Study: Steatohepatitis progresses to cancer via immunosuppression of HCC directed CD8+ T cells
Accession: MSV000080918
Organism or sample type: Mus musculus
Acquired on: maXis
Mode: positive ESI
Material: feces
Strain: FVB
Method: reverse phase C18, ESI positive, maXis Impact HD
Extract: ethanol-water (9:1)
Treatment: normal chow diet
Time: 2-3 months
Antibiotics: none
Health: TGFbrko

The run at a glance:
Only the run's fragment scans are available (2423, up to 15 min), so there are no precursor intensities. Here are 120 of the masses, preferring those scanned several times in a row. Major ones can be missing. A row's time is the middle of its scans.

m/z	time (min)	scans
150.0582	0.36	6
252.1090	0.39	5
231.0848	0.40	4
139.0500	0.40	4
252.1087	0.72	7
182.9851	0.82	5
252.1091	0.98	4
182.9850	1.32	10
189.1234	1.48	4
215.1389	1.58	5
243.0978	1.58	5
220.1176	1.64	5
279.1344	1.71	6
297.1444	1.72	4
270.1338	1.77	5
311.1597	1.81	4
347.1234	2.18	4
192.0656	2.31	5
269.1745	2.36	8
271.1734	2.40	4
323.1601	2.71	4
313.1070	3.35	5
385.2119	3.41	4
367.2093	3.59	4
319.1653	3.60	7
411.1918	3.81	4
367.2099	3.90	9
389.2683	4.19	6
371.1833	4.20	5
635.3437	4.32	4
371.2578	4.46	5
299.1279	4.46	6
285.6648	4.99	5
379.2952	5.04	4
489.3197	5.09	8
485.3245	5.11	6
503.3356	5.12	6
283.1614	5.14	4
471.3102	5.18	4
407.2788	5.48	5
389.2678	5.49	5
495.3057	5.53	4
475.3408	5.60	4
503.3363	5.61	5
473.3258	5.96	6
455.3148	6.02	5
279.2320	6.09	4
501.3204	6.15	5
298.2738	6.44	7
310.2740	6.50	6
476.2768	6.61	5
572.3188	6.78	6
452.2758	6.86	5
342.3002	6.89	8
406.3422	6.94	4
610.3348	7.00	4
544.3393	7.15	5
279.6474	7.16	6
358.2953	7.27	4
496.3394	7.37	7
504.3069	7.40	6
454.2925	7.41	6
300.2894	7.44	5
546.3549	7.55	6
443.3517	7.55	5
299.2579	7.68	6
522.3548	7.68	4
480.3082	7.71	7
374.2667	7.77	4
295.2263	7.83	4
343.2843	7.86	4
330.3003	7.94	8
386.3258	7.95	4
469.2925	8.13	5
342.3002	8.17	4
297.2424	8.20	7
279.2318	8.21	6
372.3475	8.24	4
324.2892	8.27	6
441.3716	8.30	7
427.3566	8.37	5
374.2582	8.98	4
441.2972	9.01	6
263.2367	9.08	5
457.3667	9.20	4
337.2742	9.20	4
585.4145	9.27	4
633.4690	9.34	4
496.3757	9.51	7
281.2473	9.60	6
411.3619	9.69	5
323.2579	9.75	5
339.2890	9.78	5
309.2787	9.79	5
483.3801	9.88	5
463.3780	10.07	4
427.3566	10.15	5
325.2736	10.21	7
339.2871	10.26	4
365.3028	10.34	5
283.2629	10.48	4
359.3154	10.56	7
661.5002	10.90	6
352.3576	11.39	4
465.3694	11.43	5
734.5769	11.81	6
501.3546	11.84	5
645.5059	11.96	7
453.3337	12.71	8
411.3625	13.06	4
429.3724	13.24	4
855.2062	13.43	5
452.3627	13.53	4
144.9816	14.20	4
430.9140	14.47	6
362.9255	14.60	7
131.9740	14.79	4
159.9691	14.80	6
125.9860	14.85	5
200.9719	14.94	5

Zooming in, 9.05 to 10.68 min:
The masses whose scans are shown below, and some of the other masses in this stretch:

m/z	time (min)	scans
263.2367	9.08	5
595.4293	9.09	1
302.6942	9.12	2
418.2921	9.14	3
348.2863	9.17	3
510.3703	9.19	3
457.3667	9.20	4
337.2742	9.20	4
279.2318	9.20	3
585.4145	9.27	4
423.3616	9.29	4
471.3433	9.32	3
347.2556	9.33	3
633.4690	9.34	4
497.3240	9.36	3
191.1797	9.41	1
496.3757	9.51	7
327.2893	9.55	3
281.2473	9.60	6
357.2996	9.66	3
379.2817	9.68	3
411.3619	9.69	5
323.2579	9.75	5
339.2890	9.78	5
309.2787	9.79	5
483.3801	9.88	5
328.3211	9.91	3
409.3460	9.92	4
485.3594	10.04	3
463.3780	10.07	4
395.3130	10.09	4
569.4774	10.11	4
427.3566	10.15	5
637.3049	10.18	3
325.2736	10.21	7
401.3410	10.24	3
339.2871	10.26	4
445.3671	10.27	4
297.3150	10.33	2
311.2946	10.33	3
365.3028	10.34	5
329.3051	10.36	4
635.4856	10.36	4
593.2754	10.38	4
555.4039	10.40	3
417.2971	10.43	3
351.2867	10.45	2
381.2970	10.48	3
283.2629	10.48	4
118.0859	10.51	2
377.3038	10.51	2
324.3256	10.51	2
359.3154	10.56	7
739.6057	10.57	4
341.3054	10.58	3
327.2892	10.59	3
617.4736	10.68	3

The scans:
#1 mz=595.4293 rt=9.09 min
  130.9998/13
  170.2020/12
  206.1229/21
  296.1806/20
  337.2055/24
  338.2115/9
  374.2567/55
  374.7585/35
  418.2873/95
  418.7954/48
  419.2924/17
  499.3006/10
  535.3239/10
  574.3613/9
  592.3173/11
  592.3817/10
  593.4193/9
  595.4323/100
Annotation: Formula: undetermined. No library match.

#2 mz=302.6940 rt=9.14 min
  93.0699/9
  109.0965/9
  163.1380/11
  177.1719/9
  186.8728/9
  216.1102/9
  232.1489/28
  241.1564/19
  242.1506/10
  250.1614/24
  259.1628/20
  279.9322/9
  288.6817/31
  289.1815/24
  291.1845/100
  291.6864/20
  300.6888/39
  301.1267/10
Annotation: By mass alone: 93.0699 C7H9+. Formula: undetermined. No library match.

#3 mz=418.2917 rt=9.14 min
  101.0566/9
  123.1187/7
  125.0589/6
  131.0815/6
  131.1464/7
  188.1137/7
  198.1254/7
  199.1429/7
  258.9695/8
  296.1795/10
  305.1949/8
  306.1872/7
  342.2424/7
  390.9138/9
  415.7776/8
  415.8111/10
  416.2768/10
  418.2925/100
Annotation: Tentative composition C23H41NNaO4+. This ion alone may not settle the call.

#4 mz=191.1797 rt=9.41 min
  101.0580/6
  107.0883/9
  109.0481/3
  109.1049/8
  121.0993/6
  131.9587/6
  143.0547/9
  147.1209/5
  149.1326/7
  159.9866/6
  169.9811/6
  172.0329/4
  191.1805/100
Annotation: Tentative composition C14H23+.

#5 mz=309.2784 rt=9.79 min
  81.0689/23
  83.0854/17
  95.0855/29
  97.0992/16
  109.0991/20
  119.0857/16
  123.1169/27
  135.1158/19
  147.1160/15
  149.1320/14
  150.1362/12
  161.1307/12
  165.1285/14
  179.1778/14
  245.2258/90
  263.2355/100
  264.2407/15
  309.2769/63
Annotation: C20H37O2+; most likely C20H36O2 as [M+H]+. No structure assigned. Likely class: Fatty Acyls.
Fragment ions: 309.2769 C20H37O2+ (precursor) | 263.2355 C18H31O+ (loss of C2H6O) | 245.2258 C18H29+ | 149.1320 C11H17+ | 147.1160 C11H15+ | 135.1158 C10H15+ | 123.1169 C9H15+ | 119.0857 C9H11+ | 95.0855 C7H11+ | 83.0854 C6H11+ | 81.0689 C6H9+

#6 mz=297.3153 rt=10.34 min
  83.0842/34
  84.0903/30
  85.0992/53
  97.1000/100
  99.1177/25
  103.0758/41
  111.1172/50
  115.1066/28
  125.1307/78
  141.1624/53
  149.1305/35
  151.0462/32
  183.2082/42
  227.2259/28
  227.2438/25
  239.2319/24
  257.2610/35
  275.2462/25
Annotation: C20H41O+; most likely C20H40O as [M+H]+. No structure assigned. Much of the strong signal is not assigned to this ion.

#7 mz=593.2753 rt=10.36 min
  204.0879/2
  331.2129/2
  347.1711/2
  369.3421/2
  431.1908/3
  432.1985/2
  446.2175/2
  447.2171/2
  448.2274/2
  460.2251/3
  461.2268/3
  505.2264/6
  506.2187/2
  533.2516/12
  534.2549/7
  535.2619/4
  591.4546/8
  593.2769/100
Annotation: Tentative composition C35H37N4O5+.

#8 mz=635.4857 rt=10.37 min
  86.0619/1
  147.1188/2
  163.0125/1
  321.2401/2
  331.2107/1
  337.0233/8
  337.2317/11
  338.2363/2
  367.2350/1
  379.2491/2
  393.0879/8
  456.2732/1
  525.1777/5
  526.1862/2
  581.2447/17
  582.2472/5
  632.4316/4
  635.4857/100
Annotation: Tentative composition C36H68NaO7+. A better scan would help confirm this.

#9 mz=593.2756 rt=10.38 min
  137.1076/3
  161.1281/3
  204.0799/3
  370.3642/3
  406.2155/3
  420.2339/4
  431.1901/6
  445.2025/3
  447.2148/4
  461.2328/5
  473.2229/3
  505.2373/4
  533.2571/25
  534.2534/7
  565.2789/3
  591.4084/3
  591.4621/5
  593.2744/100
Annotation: Tentative composition C35H37N4O5+.

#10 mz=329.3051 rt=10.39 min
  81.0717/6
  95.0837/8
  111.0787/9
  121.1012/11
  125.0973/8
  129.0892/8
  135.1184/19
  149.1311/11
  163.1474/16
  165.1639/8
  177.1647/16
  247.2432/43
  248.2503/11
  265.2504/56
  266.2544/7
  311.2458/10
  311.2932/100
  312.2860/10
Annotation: Ion formula C20H41O3+; adduct and structure open. A better scan would help confirm this.

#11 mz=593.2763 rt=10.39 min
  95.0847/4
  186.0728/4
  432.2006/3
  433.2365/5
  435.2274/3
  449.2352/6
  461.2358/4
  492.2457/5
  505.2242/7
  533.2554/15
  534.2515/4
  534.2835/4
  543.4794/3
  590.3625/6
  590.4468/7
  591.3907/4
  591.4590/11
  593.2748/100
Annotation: Tentative composition C35H37N4O5+. A better scan would help confirm this.

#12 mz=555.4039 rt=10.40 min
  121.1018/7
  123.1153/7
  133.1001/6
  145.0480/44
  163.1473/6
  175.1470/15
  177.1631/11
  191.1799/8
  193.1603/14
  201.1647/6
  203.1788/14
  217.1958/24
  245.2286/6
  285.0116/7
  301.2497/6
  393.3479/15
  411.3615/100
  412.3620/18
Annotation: Tentative composition C35H55O5+. A better scan would help confirm this.
Fragment ions: 411.3615 C29H47O+ | 203.1788 C15H23+ | 191.1799 C14H23+ | 177.1631 C13H21+ | 175.1470 C13H19+ | 163.1473 C12H19+ | 133.1001 C10H13+ | 121.1018 C9H13+

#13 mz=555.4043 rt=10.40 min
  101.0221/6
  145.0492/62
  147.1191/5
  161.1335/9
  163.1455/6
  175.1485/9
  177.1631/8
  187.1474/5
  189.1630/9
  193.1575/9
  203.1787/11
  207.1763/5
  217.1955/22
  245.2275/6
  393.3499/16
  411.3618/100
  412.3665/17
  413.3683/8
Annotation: Tentative composition C35H55O5+.
Fragment ions: 411.3618 C29H47O+ | 393.3499 C29H45+ | 217.1955 C16H25+ | 203.1787 C15H23+ | 193.1575 C13H21O+ | 189.1630 C14H21+ | 187.1474 C14H19+ | 177.1631 C13H21+ | 175.1485 C13H19+ | 145.0492 C6H9O4+

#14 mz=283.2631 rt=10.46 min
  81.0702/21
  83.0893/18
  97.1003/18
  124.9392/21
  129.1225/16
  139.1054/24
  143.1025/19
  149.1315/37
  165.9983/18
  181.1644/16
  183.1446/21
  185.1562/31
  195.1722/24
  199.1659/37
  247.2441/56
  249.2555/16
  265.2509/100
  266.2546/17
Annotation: Ion formula C18H35O2+; adduct and structure open. Much of the strong signal is not assigned to this ion.

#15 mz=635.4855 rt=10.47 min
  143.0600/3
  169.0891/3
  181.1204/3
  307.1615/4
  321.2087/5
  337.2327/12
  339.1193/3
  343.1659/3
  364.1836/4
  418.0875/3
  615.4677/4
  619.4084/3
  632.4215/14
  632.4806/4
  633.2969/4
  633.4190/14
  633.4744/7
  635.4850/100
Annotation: Tentative composition C36H68NaO7+.

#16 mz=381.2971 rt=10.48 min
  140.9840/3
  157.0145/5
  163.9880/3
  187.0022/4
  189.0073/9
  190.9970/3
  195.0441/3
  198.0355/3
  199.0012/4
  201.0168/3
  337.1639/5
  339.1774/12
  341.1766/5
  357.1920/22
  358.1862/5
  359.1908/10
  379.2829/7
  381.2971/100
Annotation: Tentative composition C21H42NaO4+. A better scan would help confirm this.

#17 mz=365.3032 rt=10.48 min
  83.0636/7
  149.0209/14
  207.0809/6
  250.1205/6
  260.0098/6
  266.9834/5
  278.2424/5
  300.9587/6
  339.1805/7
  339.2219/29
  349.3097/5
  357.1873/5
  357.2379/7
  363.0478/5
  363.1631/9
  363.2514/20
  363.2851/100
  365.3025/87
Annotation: Tentative composition C21H42NaO3+. A better scan would help confirm this.

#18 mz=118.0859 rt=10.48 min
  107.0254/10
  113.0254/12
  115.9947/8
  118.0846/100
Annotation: Ion formula C5H12NO2+; adduct and structure open.

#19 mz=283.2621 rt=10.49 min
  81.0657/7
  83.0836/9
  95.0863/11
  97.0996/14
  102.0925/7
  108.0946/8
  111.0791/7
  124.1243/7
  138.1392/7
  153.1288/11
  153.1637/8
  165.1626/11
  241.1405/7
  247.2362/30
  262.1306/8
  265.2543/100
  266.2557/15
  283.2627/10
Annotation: Tentative composition C18H35O2+.

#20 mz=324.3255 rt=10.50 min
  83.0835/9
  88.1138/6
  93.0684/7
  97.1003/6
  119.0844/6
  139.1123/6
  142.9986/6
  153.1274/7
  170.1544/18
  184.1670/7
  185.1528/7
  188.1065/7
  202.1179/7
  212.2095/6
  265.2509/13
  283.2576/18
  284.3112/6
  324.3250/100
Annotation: Tentative composition C21H42NO+.

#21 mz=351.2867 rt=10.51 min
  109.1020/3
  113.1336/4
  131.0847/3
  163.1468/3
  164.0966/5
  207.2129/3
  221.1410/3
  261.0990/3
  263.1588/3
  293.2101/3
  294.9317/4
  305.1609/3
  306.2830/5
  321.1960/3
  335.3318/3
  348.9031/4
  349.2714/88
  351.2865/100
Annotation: Ion formula C20H40NaO3+; adduct and structure open. This ion alone may not settle the call.

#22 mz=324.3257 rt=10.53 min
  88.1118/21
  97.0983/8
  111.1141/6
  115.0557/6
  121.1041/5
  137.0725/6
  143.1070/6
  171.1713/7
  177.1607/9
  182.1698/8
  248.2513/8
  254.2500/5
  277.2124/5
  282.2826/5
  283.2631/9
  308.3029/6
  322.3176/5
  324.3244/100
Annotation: Tentative composition C21H42NO+.

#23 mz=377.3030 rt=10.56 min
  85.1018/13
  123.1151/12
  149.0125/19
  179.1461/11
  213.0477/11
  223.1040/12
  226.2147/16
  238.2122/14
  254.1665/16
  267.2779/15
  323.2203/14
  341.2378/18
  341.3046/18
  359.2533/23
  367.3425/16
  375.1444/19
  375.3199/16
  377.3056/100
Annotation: Tentative composition C24H41O3+. A better scan would help confirm this. Much of the strong signal is not assigned to this ion.

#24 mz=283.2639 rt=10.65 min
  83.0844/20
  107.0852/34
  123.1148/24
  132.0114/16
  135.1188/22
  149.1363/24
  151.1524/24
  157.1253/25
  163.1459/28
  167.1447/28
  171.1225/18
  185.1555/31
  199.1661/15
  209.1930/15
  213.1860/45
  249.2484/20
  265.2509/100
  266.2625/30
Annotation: Ion formula C18H35O2+; adduct and structure open.

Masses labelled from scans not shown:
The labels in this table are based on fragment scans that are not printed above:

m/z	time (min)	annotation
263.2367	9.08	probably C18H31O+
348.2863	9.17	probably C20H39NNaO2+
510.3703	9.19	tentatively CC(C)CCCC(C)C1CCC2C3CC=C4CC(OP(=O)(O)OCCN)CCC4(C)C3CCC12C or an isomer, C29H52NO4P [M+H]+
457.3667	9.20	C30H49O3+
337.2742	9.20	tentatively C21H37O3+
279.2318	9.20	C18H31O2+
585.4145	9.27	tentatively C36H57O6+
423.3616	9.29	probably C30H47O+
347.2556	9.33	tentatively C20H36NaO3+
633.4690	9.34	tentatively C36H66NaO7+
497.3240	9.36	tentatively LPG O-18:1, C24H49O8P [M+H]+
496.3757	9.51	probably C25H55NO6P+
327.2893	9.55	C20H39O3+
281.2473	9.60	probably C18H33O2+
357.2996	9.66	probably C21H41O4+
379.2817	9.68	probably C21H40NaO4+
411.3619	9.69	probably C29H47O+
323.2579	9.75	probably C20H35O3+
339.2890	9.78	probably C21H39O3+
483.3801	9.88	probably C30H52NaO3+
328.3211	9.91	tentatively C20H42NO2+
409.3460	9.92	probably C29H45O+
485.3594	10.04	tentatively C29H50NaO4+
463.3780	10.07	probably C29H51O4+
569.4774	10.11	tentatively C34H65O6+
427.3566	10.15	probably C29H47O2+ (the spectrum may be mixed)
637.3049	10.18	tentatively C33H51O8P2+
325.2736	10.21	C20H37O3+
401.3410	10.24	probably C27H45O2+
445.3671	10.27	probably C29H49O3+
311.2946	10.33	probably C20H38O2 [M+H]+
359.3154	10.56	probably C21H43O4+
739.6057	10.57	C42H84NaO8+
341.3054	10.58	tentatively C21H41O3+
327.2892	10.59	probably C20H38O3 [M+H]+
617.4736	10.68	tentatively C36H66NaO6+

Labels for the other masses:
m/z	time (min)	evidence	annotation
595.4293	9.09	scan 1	unassigned
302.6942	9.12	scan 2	unassigned
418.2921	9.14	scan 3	tentatively C23H41NNaO4+
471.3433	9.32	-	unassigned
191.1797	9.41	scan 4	tentatively C14H23+
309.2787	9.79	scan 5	probably C20H36O2 [M+H]+
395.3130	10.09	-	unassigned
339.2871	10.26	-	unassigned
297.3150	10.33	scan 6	probably C20H40O [M+H]+ (the spectrum may be mixed)
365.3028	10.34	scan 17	tentatively C21H42NaO3+
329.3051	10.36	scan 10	probably C20H41O3+
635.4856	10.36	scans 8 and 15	tentatively C36H68NaO7+
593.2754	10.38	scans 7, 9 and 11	tentatively C35H37N4O5+
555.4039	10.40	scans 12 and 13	tentatively C35H55O5+
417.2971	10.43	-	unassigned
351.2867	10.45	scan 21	probably C20H40NaO3+
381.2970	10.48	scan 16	tentatively C21H42NaO4+
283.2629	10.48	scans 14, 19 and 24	probably C18H35O2+ (the spectrum may be mixed)
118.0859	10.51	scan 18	probably C5H12NO2+
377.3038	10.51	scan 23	tentatively C24H41O3+ (the spectrum may be mixed)
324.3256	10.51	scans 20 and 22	tentatively C21H42NO+